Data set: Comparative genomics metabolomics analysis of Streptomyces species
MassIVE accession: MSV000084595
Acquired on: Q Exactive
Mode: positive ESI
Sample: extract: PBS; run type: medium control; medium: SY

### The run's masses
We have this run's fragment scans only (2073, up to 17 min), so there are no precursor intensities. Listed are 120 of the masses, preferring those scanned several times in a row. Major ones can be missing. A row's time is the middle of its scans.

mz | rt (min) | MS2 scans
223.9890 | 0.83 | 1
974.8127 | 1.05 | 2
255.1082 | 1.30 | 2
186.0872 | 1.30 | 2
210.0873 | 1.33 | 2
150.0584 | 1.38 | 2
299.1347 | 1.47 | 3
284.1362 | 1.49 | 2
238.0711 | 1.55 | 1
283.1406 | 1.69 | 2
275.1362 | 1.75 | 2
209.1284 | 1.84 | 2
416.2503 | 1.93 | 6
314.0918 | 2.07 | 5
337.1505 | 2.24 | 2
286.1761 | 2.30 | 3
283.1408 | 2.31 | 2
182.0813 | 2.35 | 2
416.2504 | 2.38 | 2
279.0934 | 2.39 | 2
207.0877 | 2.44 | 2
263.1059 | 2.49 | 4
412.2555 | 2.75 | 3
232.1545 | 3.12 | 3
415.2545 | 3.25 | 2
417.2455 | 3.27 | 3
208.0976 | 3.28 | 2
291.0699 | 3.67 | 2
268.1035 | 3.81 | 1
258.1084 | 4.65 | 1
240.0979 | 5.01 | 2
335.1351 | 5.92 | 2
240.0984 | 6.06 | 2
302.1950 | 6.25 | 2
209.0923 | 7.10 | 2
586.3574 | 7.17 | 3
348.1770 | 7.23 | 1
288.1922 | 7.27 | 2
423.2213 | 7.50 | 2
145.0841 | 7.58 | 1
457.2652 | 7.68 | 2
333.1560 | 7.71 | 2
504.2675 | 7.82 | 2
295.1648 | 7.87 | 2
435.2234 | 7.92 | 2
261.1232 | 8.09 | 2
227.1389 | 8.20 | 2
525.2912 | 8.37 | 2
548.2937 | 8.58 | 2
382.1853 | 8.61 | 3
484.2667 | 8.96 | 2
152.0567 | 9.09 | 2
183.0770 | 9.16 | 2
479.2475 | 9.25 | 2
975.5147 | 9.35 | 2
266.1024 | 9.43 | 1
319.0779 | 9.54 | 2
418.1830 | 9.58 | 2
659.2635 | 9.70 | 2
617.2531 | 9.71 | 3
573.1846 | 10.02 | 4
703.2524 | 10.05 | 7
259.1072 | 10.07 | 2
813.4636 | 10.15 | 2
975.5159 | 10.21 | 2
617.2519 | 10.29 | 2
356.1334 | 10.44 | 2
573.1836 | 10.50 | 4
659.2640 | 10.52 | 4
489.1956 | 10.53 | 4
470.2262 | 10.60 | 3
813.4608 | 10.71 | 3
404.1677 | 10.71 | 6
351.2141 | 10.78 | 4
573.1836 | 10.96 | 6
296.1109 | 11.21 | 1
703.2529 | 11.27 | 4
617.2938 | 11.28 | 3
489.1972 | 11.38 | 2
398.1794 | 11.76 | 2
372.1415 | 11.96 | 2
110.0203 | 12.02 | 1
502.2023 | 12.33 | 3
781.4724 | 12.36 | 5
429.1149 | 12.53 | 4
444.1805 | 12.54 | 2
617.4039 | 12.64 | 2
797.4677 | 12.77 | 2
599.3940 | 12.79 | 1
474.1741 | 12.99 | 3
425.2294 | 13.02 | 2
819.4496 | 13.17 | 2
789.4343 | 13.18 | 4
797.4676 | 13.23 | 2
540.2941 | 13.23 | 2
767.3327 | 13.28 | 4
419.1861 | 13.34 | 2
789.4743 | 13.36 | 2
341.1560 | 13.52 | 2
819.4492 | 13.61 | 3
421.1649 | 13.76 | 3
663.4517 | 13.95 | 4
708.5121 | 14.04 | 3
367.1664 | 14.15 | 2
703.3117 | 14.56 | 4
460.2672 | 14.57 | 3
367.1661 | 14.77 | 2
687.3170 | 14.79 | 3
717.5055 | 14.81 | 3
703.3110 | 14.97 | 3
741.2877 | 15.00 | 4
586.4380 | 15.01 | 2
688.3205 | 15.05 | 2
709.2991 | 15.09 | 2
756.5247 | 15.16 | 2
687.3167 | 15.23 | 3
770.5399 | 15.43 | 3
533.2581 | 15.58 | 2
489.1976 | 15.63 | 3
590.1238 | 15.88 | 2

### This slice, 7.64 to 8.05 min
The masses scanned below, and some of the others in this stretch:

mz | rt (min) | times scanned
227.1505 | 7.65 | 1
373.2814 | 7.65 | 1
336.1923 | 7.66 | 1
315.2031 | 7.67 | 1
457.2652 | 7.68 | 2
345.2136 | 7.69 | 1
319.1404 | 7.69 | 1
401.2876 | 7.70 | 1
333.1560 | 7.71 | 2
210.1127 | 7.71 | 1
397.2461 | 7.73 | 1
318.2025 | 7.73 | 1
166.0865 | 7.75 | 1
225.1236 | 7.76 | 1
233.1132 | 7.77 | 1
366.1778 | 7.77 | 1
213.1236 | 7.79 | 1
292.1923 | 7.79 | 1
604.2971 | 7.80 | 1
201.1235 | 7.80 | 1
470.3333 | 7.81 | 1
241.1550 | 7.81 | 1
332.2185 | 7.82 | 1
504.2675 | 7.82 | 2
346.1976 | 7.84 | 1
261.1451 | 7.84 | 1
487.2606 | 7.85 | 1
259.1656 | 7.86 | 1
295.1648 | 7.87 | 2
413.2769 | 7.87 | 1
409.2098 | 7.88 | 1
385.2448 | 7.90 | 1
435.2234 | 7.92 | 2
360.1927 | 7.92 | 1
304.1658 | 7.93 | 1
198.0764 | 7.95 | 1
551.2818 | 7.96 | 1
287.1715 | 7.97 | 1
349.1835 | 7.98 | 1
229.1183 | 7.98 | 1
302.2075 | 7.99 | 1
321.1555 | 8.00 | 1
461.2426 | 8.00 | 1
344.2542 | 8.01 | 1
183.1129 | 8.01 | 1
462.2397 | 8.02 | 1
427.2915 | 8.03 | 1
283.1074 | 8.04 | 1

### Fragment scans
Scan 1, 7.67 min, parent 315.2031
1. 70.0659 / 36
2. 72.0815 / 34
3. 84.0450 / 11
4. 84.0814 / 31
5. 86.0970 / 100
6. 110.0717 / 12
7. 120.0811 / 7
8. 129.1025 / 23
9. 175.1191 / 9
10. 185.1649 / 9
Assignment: Ion formula probably C14H27N4O4+.
Annotated peaks: 185.1649: C10H21N2O+; 175.1191: C6H15N4O2+; 129.1025: C6H13N2O+; 120.0811: C8H10N+; 110.0717: C5H8N3+; 86.0970: C5H12N+; 84.0814: C5H10N+; 84.0450: C4H6NO+; 72.0815: C4H10N+; 70.0659: C4H8N+

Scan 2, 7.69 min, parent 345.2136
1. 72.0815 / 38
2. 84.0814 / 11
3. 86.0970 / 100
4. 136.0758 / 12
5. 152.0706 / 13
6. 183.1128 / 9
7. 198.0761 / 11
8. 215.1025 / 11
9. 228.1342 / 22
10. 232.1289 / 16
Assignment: Tentatively Ile-Asn-Val, CCC(C)C(N)C(=O)NC(CC(N)=O)C(=O)NC(C(=O)O)C(C)C or a related isomer (C15H28N4O5, [M+H]+). Likely class: Polypeptides.
Candidates for C15H28N4O5 [M+H]+, with the chance of each: 0.38 Ile-Asn-Val, CCC(C)C(N)C(=O)NC(CC(N)=O)C(=O)NC(C(=O)O)C(C)C; 0.07 Leu-Asn-Val, CC(C)CC(N)C(=O)NC(CC(N)=O)C(=O)NC(C(=O)O)C(C)C; 0.55 none of these
Annotated peaks: 232.1289: C9H18N3O4+; 228.1342: C10H18N3O3+; 215.1025: C9H15N2O4+; 198.0761: C9H12NO4+; 183.1128: C9H15N2O2+; 152.0706: C8H10NO2+; 136.0758: C8H10NO+; 86.0970: C5H12N+; 84.0814: C5H10N+; 72.0815: C4H10N+

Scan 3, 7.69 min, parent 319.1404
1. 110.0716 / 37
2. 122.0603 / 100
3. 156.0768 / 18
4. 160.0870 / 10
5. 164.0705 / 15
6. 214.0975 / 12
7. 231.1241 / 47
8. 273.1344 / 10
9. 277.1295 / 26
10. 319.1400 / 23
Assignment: C15H19N4O4+; most likely C15H18N4O4 as [M+H]+. No structure assigned. Likely class: Carboxylic acids and derivatives.
Candidates for C15H18N4O4 [M+H]+, with the chance of each: 0.17 CC(=O)c1cccn1CCC(=O)NC(Cc1cnc[nH]1)C(=O)O (in silico); 0.83 none of these
Annotated peaks: 319.1400: C15H19N4O4+ precursor; 277.1295: C13H17N4O3+ (loss of C2H2O); 273.1344: C14H17N4O2+ (loss of CH2O2); 231.1241: C12H15N4O+ (loss of C3H4O3); 214.0975: C12H12N3O+; 164.0705: C9H10NO2+; 160.0870: C9H10N3+; 156.0768: C6H10N3O2+; 122.0603: C7H8NO+; 110.0716: C5H8N3+

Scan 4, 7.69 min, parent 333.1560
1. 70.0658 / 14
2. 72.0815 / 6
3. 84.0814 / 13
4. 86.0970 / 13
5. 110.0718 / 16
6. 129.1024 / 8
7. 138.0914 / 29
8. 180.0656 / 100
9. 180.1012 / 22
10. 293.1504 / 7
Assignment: Tentative formulas, best first: C16H21N4O4+, score 0.53. The first would be C16H20N4O4 as [M+H]+. If C16H21N4O4+: fragments: 293.1504 C15H21N2O4+, 180.0656 C9H10NO3+, 138.0914 C8H12NO+, 129.1024 C6H13N2O+, 110.0718 C5H8N3+, 86.0970 C5H12N+, 84.0814 C5H10N+, 72.0815 C4H10N+, 70.0658 C4H8N+. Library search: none.

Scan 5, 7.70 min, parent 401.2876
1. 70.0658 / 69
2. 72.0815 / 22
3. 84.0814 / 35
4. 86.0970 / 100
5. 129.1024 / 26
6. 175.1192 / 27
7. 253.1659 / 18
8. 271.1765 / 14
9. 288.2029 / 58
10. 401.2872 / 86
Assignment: Tentatively Ile-Arg-Leu, CCC(C)C(N)C(=O)NC(CCCN=C(N)N)C(=O)NC(CC(C)C)C(=O)O or a related isomer (C18H36N6O4, [M+H]+). Likely class: Polypeptides.
Annotated peaks: 401.2872: C18H37N6O4+ precursor; 288.2029: C12H26N5O3+; 271.1765: C12H23N4O3+; 253.1659: C12H21N4O2+; 175.1192: C6H15N4O2+; 129.1024: C6H13N2O+; 86.0970: C5H12N+; 84.0814: C5H10N+; 72.0815: C4H10N+; 70.0658: C4H8N+

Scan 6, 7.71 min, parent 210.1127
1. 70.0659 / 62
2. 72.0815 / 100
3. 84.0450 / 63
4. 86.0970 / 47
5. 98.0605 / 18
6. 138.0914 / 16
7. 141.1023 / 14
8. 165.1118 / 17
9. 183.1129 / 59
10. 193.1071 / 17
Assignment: Ion formula probably C11H16NO3+.
Annotated peaks: 138.0914: C8H12NO+ (loss of C3H4O2); 98.0605: C5H8NO+; 86.0970: C5H12N+; 84.0450: C4H6NO+; 72.0815: C4H10N+; 70.0659: C4H8N+

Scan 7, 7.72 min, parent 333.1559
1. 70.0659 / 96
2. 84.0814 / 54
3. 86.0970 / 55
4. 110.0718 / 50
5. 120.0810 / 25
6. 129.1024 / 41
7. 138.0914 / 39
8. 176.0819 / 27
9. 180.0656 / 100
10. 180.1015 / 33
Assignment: Tentative formulas, best first: C16H21N4O4+, score 0.68. The first would be C16H20N4O4 as [M+H]+. If C16H21N4O4+: assigned product ions: 180.1015 C10H14NO2+, 180.0656 C9H10NO3+, 176.0819 C9H10N3O+, 138.0914 C8H12NO+, 129.1024 C6H13N2O+, 120.0810 C8H10N+, 110.0718 C5H8N3+, 86.0970 C5H12N+, 84.0814 C5H10N+, 70.0659 C4H8N+. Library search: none.

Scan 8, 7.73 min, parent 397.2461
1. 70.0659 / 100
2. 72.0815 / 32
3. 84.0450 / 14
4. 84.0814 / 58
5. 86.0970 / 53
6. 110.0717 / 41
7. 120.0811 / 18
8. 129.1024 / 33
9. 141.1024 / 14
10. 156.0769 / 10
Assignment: Ion formula probably C19H33N4O5+.
Annotated peaks: 156.0769: C6H10N3O2+; 141.1024: C7H13N2O+; 129.1024: C6H13N2O+; 120.0811: C8H10N+; 110.0717: C5H8N3+; 86.0970: C5H12N+; 84.0814: C5H10N+; 84.0450: C4H6NO+; 72.0815: C4H10N+; 70.0659: C4H8N+

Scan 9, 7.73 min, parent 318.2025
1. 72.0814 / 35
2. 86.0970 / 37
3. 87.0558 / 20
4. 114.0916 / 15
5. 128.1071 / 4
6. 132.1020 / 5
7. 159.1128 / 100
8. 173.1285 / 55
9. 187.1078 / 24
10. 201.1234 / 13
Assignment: C14H28N3O5+; most likely C14H27N3O5 as [M+H]+. No structure assigned. Likely class: Carboxylic acids and derivatives.
Candidates for C14H27N3O5 [M+H]+, with the chance of each: 0.20 Ser-Val-Ile, CCC(C)C(NC(=O)C(NC(=O)C(N)CO)C(C)C)C(=O)O; 0.15 Ser-Val-Leu, CC(C)CC(NC(=O)C(NC(=O)C(N)CO)C(C)C)C(=O)O; 0.07 Ser-Leu-Val, CC(C)CC(NC(=O)C(N)CO)C(=O)NC(C(=O)O)C(C)C; 0.58 none of these
Annotated peaks: 201.1234: C9H17N2O3+; 187.1078: C8H15N2O3+; 173.1285: C8H17N2O2+; 159.1128: C7H15N2O2+; 132.1020: C6H14NO2+; 114.0916: C6H12NO+; 87.0558: C3H7N2O+; 86.0970: C5H12N+; 72.0814: C4H10N+

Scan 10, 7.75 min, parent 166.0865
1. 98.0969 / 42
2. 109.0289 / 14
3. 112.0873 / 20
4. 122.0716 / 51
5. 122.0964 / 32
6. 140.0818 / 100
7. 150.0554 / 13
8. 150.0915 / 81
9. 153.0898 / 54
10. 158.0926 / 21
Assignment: Composition C9H12NO2+; not identified further.

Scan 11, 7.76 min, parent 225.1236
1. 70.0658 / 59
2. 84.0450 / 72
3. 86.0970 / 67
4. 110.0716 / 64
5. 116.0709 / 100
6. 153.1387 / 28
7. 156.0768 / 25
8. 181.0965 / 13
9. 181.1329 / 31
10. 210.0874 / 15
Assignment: Composition C11H17N2O3+; not identified further. Likely class: Carboxylic acids and derivatives.
Annotated peaks: 181.1329: C10H17N2O+ (loss of CO2); 181.0965: C9H13N2O2+ (loss of C2H4O); 153.1387: C9H17N2+ (loss of C2O3); 116.0709: C5H10NO2+; 86.0970: C5H12N+; 84.0450: C4H6NO+; 70.0658: C4H8N+

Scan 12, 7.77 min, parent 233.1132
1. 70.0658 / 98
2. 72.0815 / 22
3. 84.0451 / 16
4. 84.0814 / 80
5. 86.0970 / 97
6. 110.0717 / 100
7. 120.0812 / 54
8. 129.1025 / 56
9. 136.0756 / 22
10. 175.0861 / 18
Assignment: C9H17N2O5+; most likely C9H16N2O5 as [M+H]+. No structure assigned. Likely class: Carboxylic acids and derivatives. A better scan would help confirm this.
Candidates for C9H16N2O5 [M+H]+, with the chance of each: 0.11 CC(NC(=O)CCCC(N)C(=O)O)C(=O)O (in silico); 0.89 none of these
Annotated peaks: 136.0756: C8H10NO+; 129.1025: C6H13N2O+; 120.0812: C8H10N+; 86.0970: C5H12N+; 84.0814: C5H10N+; 84.0451: C4H6NO+; 72.0815: C4H10N+; 70.0658: C4H8N+

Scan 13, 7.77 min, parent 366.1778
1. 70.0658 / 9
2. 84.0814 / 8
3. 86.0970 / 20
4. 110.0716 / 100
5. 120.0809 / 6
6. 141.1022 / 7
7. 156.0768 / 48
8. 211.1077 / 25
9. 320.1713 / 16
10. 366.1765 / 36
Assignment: C16H24N5O5+; most likely C16H23N5O5 as [M+H]+. No structure assigned. Likely class: Carboxylic acids and derivatives.
Annotated peaks: 366.1765: C16H24N5O5+ precursor; 320.1713: C15H22N5O3+ (loss of CH2O2); 211.1077: C10H15N2O3+; 156.0768: C6H10N3O2+; 141.1022: C7H13N2O+; 120.0809: C8H10N+; 110.0716: C5H8N3+; 86.0970: C5H12N+; 84.0814: C5H10N+; 70.0658: C4H8N+

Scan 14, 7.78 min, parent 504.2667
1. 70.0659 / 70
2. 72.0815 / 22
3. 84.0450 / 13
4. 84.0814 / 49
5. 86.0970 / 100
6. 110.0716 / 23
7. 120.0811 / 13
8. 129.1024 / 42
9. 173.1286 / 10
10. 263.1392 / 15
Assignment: C21H38N5O9+; most likely C21H37N5O9 as [M+H]+. No structure assigned. A better scan would help confirm this.
Annotated peaks: 263.1392: C14H19N2O3+; 173.1286: C8H17N2O2+; 129.1024: C6H13N2O+; 120.0811: C8H10N+; 110.0716: C5H8N3+; 86.0970: C5H12N+; 84.0814: C5H10N+; 84.0450: C4H6NO+; 72.0815: C4H10N+; 70.0659: C4H8N+

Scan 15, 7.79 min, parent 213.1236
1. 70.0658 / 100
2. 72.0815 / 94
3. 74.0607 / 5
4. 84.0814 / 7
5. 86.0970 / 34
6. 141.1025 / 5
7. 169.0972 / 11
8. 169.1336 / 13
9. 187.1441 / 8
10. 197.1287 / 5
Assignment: Tentatively Pro-Pro, O=C(O)C1CCCN1C(=O)C1CCCN1 or a related isomer (C10H16N2O3, [M+H]+). Likely class: Carboxylic acids and derivatives.
Annotated peaks: 169.1336: C9H17N2O+ (loss of CO2); 169.0972: C8H13N2O2+ (loss of C2H4O); 141.1025: C7H13N2O+ (loss of C3H4O2); 86.0970: C5H12N+; 84.0814: C5H10N+; 74.0607: C3H8NO+; 72.0815: C4H10N+; 70.0658: C4H8N+

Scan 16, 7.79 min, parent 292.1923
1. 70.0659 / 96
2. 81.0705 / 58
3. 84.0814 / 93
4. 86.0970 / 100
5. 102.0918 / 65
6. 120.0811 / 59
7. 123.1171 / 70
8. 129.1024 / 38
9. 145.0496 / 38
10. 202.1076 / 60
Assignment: Fragments with one fitting formula: 123.1171 C9H15+, 120.0811 C8H10N+, 102.0918 C5H12NO+, 86.0970 C5H12N+, 84.0814 C5H10N+, 81.0705 C6H9+, 70.0659 C4H8N+. Commonly read as 120.0811 (phenylalanine immonium), 86.0970 (leucine or isoleucine immonium), 84.0814 (lysine or pipecolate immonium), though other structures fit. Formula: undetermined. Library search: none.

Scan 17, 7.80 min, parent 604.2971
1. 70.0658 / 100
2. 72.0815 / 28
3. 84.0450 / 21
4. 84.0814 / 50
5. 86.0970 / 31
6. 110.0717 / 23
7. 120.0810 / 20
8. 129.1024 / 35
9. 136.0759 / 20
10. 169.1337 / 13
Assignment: Fragments with one fitting formula: 169.1337 C9H17N2O+, 136.0759 C8H10NO+, 129.1024 C6H13N2O+, 120.0810 C8H10N+, 110.0717 C5H8N3+, 86.0970 C5H12N+, 84.0814 C5H10N+, 84.0450 C4H6NO+, 72.0815 C4H10N+, 70.0658 C4H8N+. Commonly read as 136.0759 (tyrosine immonium), 120.0810 (phenylalanine immonium), 110.0717 (histidine immonium), though other structures fit. Formula: undetermined. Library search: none.

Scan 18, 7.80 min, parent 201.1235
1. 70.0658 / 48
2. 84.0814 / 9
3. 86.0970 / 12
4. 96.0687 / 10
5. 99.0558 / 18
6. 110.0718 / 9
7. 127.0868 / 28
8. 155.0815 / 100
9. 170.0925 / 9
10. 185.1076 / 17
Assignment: C9H17N2O3+; most likely C9H16N2O3 as [M+H]+. No structure assigned.
Candidates for C9H16N2O3 [M+H]+, with the chance of each: 0.08 4-(2-ethoxypropyl)piperazine-2,6-dione, CCOC(C)CN1CC(=O)NC(=O)C1; 0.03 ethyl 2-[(3S)-3-amino-2-oxopiperidin-1-yl]acetate, CCOC(=O)CN1CCCC(N)C1=O; 0.89 none of these
Annotated peaks: 155.0815: C7H11N2O2+ (loss of C2H6O); 127.0868: C6H11N2O+ (loss of C3H6O2); 99.0558: C4H7N2O+; 86.0970: C5H12N+; 84.0814: C5H10N+; 70.0658: C4H8N+

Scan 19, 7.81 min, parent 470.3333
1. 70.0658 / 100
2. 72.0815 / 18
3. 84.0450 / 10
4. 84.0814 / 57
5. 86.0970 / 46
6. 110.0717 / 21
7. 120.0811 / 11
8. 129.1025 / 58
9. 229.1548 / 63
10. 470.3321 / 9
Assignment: Fragments with one fitting formula: 129.1025 C6H13N2O+, 120.0811 C8H10N+, 110.0717 C5H8N3+, 86.0970 C5H12N+, 84.0814 C5H10N+, 84.0450 C4H6NO+, 72.0815 C4H10N+, 70.0658 C4H8N+. Commonly read as 110.0717 (histidine immonium), 86.0970 (leucine or isoleucine immonium), 84.0814 (lysine or pipecolate immonium), though other structures fit. Tentative formulas, best first: C23H44N5O5+, score 0.25. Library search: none.

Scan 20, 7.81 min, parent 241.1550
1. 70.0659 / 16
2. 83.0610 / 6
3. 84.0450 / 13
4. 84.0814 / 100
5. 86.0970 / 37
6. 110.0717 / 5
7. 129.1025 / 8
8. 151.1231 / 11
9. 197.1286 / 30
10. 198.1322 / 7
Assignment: Ion formula probably C12H21N2O3+. This ion alone may not settle the call.
Annotated peaks: 197.1286: C10H17N2O2+ (loss of C2H4O); 151.1231: C9H15N2+ (loss of C3H6O3); 129.1025: C6H13N2O+; 86.0970: C5H12N+; 84.0814: C5H10N+; 84.0450: C4H6NO+; 83.0610: C4H7N2+; 70.0659: C4H8N+

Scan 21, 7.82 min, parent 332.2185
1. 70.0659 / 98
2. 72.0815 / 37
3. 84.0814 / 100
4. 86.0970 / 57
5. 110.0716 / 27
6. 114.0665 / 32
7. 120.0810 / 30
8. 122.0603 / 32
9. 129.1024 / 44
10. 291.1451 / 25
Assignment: C15H30N3O5+; most likely C15H29N3O5 as [M+H]+. No structure assigned. A better scan would help confirm this.
Annotated peaks: 129.1024: C6H13N2O+; 122.0603: C7H8NO+; 120.0810: C8H10N+; 114.0665: C4H8N3O+; 110.0716: C5H8N3+; 86.0970: C5H12N+; 84.0814: C5H10N+; 72.0815: C4H10N+; 70.0659: C4H8N+

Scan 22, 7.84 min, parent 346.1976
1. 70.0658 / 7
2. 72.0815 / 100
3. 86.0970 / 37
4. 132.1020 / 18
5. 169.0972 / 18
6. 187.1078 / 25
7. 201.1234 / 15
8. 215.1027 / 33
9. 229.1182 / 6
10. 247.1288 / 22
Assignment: C15H28N3O6+; most likely C15H27N3O6 as [M+H]+. No structure assigned. Likely class: Polypeptides.
Candidates for C15H27N3O6 [M+H]+, with the chance of each: 0.09 Val-Asp-Ile, CCC(C)C(NC(=O)C(CC(=O)O)NC(=O)C(N)C(C)C)C(=O)O; 0.07 Val-Asp-Leu, CC(C)CC(NC(=O)C(CC(=O)O)NC(=O)C(N)C(C)C)C(=O)O; 0.84 none of these
Annotated peaks: 247.1288: C10H19N2O5+ (loss of C5H9NO); 229.1182: C10H17N2O4+; 215.1027: C9H15N2O4+; 201.1234: C9H17N2O3+; 187.1078: C8H15N2O3+; 169.0972: C8H13N2O2+; 132.1020: C6H14NO2+; 86.0970: C5H12N+; 72.0815: C4H10N+; 70.0658: C4H8N+

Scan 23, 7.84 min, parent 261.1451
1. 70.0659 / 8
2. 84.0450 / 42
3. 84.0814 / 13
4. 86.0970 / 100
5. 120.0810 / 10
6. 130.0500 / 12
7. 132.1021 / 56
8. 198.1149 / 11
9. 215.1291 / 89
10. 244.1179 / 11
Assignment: [M+H]+ of C11H20N2O5; probably gamma-Glutamylleucine, CC(C)CC(NC(=O)CCC(N)C(=O)O)C(=O)O or a near isomer. Likely class: Carboxylic acids and derivatives.
Candidates for C11H20N2O5 [M+H]+, with the chance of each: 0.32 gamma-Glutamylleucine, CC(C)CC(NC(=O)CCC(N)C(=O)O)C(=O)O; 0.08 gamma-Glu-Ile, CCC(C)C(NC(=O)CCC(N)C(=O)O)C(=O)O; 0.03 2-[[(4S)-4-amino-4-carboxybutanoyl]amino]hexanoic acid, CCCCC(NC(=O)CCC(N)C(=O)O)C(=O)O; 0.57 none of these
Annotated peaks: 244.1179: C11H18NO5+ (loss of NH3); 132.1021: C6H14NO2+; 130.0500: C5H8NO3+; 120.0810: C8H10N+; 86.0970: C5H12N+; 84.0814: C5H10N+; 84.0450: C4H6NO+; 70.0659: C4H8N+

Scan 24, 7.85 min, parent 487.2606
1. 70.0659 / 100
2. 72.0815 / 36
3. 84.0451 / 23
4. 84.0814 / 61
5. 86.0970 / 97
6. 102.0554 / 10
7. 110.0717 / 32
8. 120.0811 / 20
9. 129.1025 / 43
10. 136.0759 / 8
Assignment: Fragments with one fitting formula: 136.0759 C8H10NO+, 129.1025 C6H13N2O+, 120.0811 C8H10N+, 110.0717 C5H8N3+, 102.0554 C4H8NO2+, 86.0970 C5H12N+, 84.0814 C5H10N+, 84.0451 C4H6NO+, 72.0815 C4H10N+, 70.0659 C4H8N+. Commonly read as 120.0811 (phenylalanine immonium), 110.0717 (histidine immonium), 86.0970 (leucine or isoleucine immonium), though other structures fit. Formula: undetermined. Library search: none.

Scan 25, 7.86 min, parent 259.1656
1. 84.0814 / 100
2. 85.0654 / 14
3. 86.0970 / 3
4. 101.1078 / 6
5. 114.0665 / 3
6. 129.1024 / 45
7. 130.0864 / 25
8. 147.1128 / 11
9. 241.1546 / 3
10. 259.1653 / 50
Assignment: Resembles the [M+H]+ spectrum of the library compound (CCCC=CC(=O)NC(CCCCN)C(=O)O, m/z 243.1703); the precursor differs by +O. Likely C12H22N2O4, observed as [M+H]+. Reads as an extra oxygen (hydroxylated or oxidized form). The formula is firmer than the structure.
Annotated peaks: 259.1653: C12H23N2O4+ precursor; 241.1546: C12H21N2O3+ (loss of H2O); 147.1128: C6H15N2O2+; 130.0864: C6H12NO2+; 129.1024: C6H13N2O+; 101.1078: C5H13N2+; 86.0970: C5H12N+; 85.0654: C5H9O+; 84.0814: C5H10N+

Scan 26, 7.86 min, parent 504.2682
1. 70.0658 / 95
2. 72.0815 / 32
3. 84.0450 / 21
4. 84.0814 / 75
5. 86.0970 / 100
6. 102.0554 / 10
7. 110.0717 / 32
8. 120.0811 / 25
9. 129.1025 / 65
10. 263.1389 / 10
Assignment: Fragments with one fitting formula: 129.1025 C6H13N2O+, 120.0811 C8H10N+, 110.0717 C5H8N3+, 102.0554 C4H8NO2+, 86.0970 C5H12N+, 84.0814 C5H10N+, 84.0450 C4H6NO+, 72.0815 C4H10N+, 70.0658 C4H8N+. Commonly read as 120.0811 (phenylalanine immonium), 110.0717 (histidine immonium), 86.0970 (leucine or isoleucine immonium), though other structures fit. Formula: undetermined. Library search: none.

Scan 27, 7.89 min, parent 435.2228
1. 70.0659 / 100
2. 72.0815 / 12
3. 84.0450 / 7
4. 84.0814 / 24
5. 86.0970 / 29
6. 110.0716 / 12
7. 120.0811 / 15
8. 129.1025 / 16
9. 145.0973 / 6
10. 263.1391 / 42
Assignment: C21H31N4O6+; most likely C21H30N4O6 as [M+H]+. No structure assigned.
Annotated peaks: 263.1391: C14H19N2O3+; 145.0973: C6H13N2O2+; 129.1025: C6H13N2O+; 120.0811: C8H10N+; 110.0716: C5H8N3+; 86.0970: C5H12N+; 84.0814: C5H10N+; 84.0450: C4H6NO+; 72.0815: C4H10N+; 70.0659: C4H8N+

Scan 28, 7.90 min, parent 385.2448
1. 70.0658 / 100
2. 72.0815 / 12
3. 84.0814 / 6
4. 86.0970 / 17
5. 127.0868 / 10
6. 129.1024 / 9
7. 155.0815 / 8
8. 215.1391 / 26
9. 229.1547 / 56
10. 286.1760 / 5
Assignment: C18H33N4O5+; most likely C18H32N4O5 as [M+H]+. No structure assigned. Likely class: Polypeptides.
Candidates for C18H32N4O5 [M+H]+, with the chance of each: 0.04 CC(C)CC(NC(=O)C1CCCN1C(=O)CNC(=O)C(N)C(C)C)C(=O)O (in silico); 0.04 CCC(C)C(NC(=O)C1CCCN1C(=O)CNC(=O)C(N)C(C)C)C(=O)O (in silico); 0.03 CCC(C)C(NC(=O)C1CCCN1C(=O)C(NC(=O)CN)C(C)C)C(=O)O (in silico); 0.89 none of these
Annotated peaks: 286.1760: C13H24N3O4+ (loss of C5H9NO); 229.1547: C11H21N2O3+; 215.1391: C10H19N2O3+; 155.0815: C7H11N2O2+; 129.1024: C6H13N2O+; 127.0868: C6H11N2O+; 86.0970: C5H12N+; 84.0814: C5H10N+; 72.0815: C4H10N+; 70.0658: C4H8N+

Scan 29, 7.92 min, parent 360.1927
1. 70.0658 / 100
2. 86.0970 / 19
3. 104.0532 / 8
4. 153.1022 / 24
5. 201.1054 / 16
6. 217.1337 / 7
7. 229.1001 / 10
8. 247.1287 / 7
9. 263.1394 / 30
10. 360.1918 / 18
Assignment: [M+H]+ of C19H25N3O4; probably Pro-Pro-Phe, O=C(O)C(Cc1ccccc1)NC(=O)C1CCCN1C(=O)C1CCCN1 or a near isomer. Likely class: Polypeptides.
Annotated peaks: 360.1918: C19H26N3O4+ precursor; 263.1394: C14H19N2O3+ (loss of C5H7NO); 217.1337: C13H17N2O+; 153.1022: C8H13N2O+; 86.0970: C5H12N+; 70.0658: C4H8N+

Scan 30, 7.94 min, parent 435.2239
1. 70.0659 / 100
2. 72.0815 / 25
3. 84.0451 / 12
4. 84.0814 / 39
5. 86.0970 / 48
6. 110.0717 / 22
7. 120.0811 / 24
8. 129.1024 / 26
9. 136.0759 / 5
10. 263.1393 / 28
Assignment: C21H31N4O6+; most likely C21H30N4O6 as [M+H]+. No structure assigned. A better scan would help confirm this.
Annotated peaks: 263.1393: C14H19N2O3+; 136.0759: C8H10NO+; 129.1024: C6H13N2O+; 120.0811: C8H10N+; 110.0717: C5H8N3+; 86.0970: C5H12N+; 84.0814: C5H10N+; 84.0451: C4H6NO+; 72.0815: C4H10N+; 70.0659: C4H8N+

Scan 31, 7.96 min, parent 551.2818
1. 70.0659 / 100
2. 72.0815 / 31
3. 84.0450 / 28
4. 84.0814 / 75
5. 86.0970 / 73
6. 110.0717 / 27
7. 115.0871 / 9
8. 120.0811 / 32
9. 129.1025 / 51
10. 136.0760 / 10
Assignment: Ion formula probably C25H39N6O8+. The call may need more than this one scan.
Annotated peaks: 136.0760: C8H10NO+; 129.1025: C6H13N2O+; 120.0811: C8H10N+; 115.0871: C5H11N2O+; 110.0717: C5H8N3+; 86.0970: C5H12N+; 84.0814: C5H10N+; 84.0450: C4H6NO+; 72.0815: C4H10N+; 70.0659: C4H8N+

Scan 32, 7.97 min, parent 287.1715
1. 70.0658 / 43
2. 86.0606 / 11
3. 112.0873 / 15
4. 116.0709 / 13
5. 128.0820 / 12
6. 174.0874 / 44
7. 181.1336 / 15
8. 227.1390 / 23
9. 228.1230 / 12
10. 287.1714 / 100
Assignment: C12H23N4O4+; most likely C12H22N4O4 as [M+H]+. No structure assigned. Likely class: Carboxylic acids and derivatives.
Annotated peaks: 287.1714: C12H23N4O4+ precursor; 228.1230: C11H18NO4+ (loss of CH5N3); 227.1390: C11H19N2O3+ (loss of CH4N2O); 181.1336: C10H17N2O+; 174.0874: C6H12N3O3+; 128.0820: C5H10N3O+; 116.0709: C5H10NO2+; 112.0873: C5H10N3+; 86.0606: C4H8NO+; 70.0658: C4H8N+

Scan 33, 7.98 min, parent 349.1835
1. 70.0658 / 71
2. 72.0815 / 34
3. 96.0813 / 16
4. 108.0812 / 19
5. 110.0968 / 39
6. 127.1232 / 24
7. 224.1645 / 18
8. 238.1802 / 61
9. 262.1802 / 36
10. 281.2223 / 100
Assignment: Fragments with one fitting formula: 127.1232 C7H15N2+, 110.0968 C7H12N+, 108.0812 C7H10N+, 96.0813 C6H10N+, 72.0815 C4H10N+, 70.0658 C4H8N+. Commonly read as 70.0658 (proline immonium), though other structures fit. Formula: undetermined. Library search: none.

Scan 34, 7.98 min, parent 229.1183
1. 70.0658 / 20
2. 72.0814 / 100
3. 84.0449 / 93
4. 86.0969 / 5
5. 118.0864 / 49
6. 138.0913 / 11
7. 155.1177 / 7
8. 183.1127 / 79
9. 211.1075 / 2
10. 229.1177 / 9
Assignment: Composition C10H17N2O4+; not identified further. Likely class: Carboxylic acids and derivatives. May be an in-source fragment.
Annotated peaks: 229.1177: C10H17N2O4+ precursor; 183.1127: C9H15N2O2+ (loss of CH2O2); 155.1177: C8H15N2O+ (loss of C2H2O3); 138.0913: C8H12NO+ (loss of C2H5NO3); 118.0864: C5H12NO2+; 86.0969: C5H12N+; 84.0449: C4H6NO+; 72.0814: C4H10N+; 70.0658: C4H8N+

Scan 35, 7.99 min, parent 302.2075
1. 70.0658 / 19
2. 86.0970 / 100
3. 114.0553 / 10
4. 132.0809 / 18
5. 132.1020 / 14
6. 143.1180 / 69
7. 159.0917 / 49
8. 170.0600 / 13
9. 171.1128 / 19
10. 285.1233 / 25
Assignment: C14H28N3O4+; most likely C14H27N3O4 as [M+H]+. No structure assigned.
Candidates for C14H27N3O4 [M+H]+, with the chance of each: 0.13 CC(C)CC(N)C(=O)NCC(=O)NC(CC(C)C)C(=O)O; 0.08 Leu-Gly-Ile, CCC(C)C(NC(=O)CNC(=O)C(N)CC(C)C)C(=O)O; 0.07 Ile-Gly-Leu, CCC(C)C(N)C(=O)NCC(=O)NC(CC(C)C)C(=O)O; 0.05 Ile-Gly-Ile, CCC(C)C(N)C(=O)NCC(=O)NC(C(=O)O)C(C)CC; 0.67 none of these
Annotated peaks: 171.1128: C8H15N2O2+; 159.0917: C10H11N2+; 143.1180: C7H15N2O+; 132.1020: C6H14NO2+; 132.0809: C9H10N+; 114.0553: C5H8NO2+; 86.0970: C5H12N+; 70.0658: C4H8N+

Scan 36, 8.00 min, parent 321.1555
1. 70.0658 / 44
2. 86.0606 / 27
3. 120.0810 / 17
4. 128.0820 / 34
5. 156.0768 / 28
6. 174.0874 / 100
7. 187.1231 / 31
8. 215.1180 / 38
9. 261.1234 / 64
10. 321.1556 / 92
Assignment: C15H21N4O4+; most likely C15H20N4O4 as [M+H]+. No structure assigned. Likely class: Carboxylic acids and derivatives.
Candidates for C15H20N4O4 [M+H]+, with the chance of each: 0.19 NC(N)=NCCCC(=O)C(=O)NC(Cc1ccccc1)C(=O)O (in silico); 0.03 NC(N)=NCCC(C=O)C(=O)NC(Cc1ccccc1)C(=O)O (in silico); 0.78 none of these
Annotated peaks: 321.1556: C15H21N4O4+ precursor; 261.1234: C14H17N2O3+ (loss of CH4N2O); 215.1180: C13H15N2O+; 187.1231: C12H15N2+; 174.0874: C6H12N3O3+; 156.0768: C6H10N3O2+; 128.0820: C5H10N3O+; 120.0810: C8H10N+; 86.0606: C4H8NO+; 70.0658: C4H8N+

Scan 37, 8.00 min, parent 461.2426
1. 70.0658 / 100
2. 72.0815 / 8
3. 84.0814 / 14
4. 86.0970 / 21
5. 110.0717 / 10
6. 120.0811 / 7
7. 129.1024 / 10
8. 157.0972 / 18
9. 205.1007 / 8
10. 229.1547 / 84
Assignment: C20H37N4O6S+; most likely C20H36N4O6S as [M+H]+. No structure assigned. Likely class: Carboxylic acids and derivatives.
Annotated peaks: 229.1547: C11H21N2O3+; 157.0972: C7H13N2O2+; 129.1024: C6H13N2O+; 120.0811: C8H10N+; 110.0717: C5H8N3+; 86.0970: C5H12N+; 84.0814: C5H10N+; 72.0815: C4H10N+; 70.0658: C4H8N+

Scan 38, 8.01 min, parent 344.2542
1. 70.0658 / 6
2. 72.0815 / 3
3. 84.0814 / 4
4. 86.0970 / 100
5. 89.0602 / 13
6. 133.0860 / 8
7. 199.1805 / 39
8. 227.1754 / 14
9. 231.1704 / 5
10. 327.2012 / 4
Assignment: C17H34N3O4+; most likely C17H33N3O4 as [M+H]+. No structure assigned.
Candidates for C17H33N3O4 [M+H]+, with the chance of each: 0.18 Ile-Ile-Val, CCC(C)C(N)C(=O)NC(C(=O)NC(C(=O)O)C(C)C)C(C)CC; 0.07 Leu-Ile-Val, CCC(C)C(NC(=O)C(N)CC(C)C)C(=O)NC(C(=O)O)C(C)C; 0.07 Ile-Leu-Val, CCC(C)C(N)C(=O)NC(CC(C)C)C(=O)NC(C(=O)O)C(C)C; 0.05 Leu-Leu-Val, CC(C)CC(N)C(=O)NC(CC(C)C)C(=O)NC(C(=O)O)C(C)C; 0.63 none of these
Annotated peaks: 231.1704: C11H23N2O3+; 227.1754: C12H23N2O2+; 199.1805: C11H23N2O+; 86.0970: C5H12N+; 84.0814: C5H10N+; 70.0658: C4H8N+

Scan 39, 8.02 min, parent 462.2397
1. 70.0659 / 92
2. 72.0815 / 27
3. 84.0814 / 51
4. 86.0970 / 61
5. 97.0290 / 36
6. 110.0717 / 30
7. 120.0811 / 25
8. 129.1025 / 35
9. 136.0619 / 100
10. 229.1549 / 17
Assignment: Fragments with one fitting formula: 136.0619 C5H6N5+, 129.1025 C6H13N2O+, 120.0811 C8H10N+, 110.0717 C5H8N3+, 97.0290 C5H5O2+, 86.0970 C5H12N+, 84.0814 C5H10N+, 72.0815 C4H10N+, 70.0659 C4H8N+. Commonly read as 136.0619 (protonated adenine), 120.0811 (phenylalanine immonium), 110.0717 (histidine immonium), though other structures fit. Formula: undetermined. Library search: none.

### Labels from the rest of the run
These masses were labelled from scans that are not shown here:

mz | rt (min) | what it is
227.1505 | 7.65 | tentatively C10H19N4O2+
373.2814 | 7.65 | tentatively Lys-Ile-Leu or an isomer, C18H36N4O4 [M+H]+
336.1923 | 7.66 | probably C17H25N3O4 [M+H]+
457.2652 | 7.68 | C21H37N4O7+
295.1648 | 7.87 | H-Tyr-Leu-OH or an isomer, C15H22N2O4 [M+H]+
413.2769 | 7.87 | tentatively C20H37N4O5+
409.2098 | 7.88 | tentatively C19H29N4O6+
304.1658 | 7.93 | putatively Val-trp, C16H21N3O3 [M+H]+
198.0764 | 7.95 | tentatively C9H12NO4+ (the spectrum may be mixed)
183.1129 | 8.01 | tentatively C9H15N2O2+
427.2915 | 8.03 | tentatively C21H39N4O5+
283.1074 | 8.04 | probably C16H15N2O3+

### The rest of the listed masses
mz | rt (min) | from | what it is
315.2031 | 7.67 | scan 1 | tentatively C14H27N4O4+
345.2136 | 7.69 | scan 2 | tentatively Ile-Asn-Val or an isomer, C15H28N4O5 [M+H]+
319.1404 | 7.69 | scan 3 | probably C15H18N4O4 [M+H]+
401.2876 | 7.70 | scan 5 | tentatively Ile-Arg-Leu or an isomer, C18H36N6O4 [M+H]+
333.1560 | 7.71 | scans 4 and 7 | no label
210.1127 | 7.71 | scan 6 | tentatively C11H16NO3+
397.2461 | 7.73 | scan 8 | tentatively C19H33N4O5+
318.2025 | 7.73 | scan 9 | probably C14H27N3O5 [M+H]+
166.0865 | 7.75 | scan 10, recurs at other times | probably C9H12NO2+ (perhaps background, or a peak's tail)
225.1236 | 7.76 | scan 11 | C11H17N2O3+
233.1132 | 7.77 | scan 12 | probably C9H16N2O5 [M+H]+
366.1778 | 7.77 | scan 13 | probably C16H23N5O5 [M+H]+
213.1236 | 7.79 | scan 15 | tentatively Pro-Pro or an isomer, C10H16N2O3 [M+H]+
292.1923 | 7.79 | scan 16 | no label
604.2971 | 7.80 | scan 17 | no label
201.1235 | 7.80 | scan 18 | probably C9H16N2O3 [M+H]+
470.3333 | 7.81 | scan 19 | no label
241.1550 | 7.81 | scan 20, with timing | probably [M+H-H2O]+ of the molecule that gives 259.1656 (C12H22N2O4)
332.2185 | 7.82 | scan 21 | probably C15H29N3O5 [M+H]+
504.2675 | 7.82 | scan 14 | probably C21H37N5O9 [M+H]+
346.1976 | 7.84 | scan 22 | probably C15H27N3O6 [M+H]+
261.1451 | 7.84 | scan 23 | likely gamma-Glutamylleucine or an isomer, C11H20N2O5 [M+H]+
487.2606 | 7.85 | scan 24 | no label
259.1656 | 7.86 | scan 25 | probably C12H22N2O4 [M+H]+
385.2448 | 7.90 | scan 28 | probably C18H32N4O5 [M+H]+
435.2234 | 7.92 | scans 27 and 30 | probably C21H30N4O6 [M+H]+
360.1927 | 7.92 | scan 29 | likely Pro-Pro-Phe or an isomer, C19H25N3O4 [M+H]+
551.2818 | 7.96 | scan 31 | tentatively C25H39N6O8+
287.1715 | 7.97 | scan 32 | probably C12H22N4O4 [M+H]+
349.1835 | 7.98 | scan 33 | no label
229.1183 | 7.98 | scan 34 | C10H17N2O4+
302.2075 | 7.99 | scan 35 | probably C14H27N3O4 [M+H]+
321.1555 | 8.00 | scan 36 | probably C15H20N4O4 [M+H]+
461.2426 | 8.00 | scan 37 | probably C20H36N4O6S [M+H]+
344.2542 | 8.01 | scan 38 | probably C17H33N3O4 [M+H]+
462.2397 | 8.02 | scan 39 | no label

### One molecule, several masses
- At 7.86 min, 2 masses probably come from one molecule, C12H22N2O4: 259.1656 [M+H]+ and 241.1550 [M+H-H2O]+.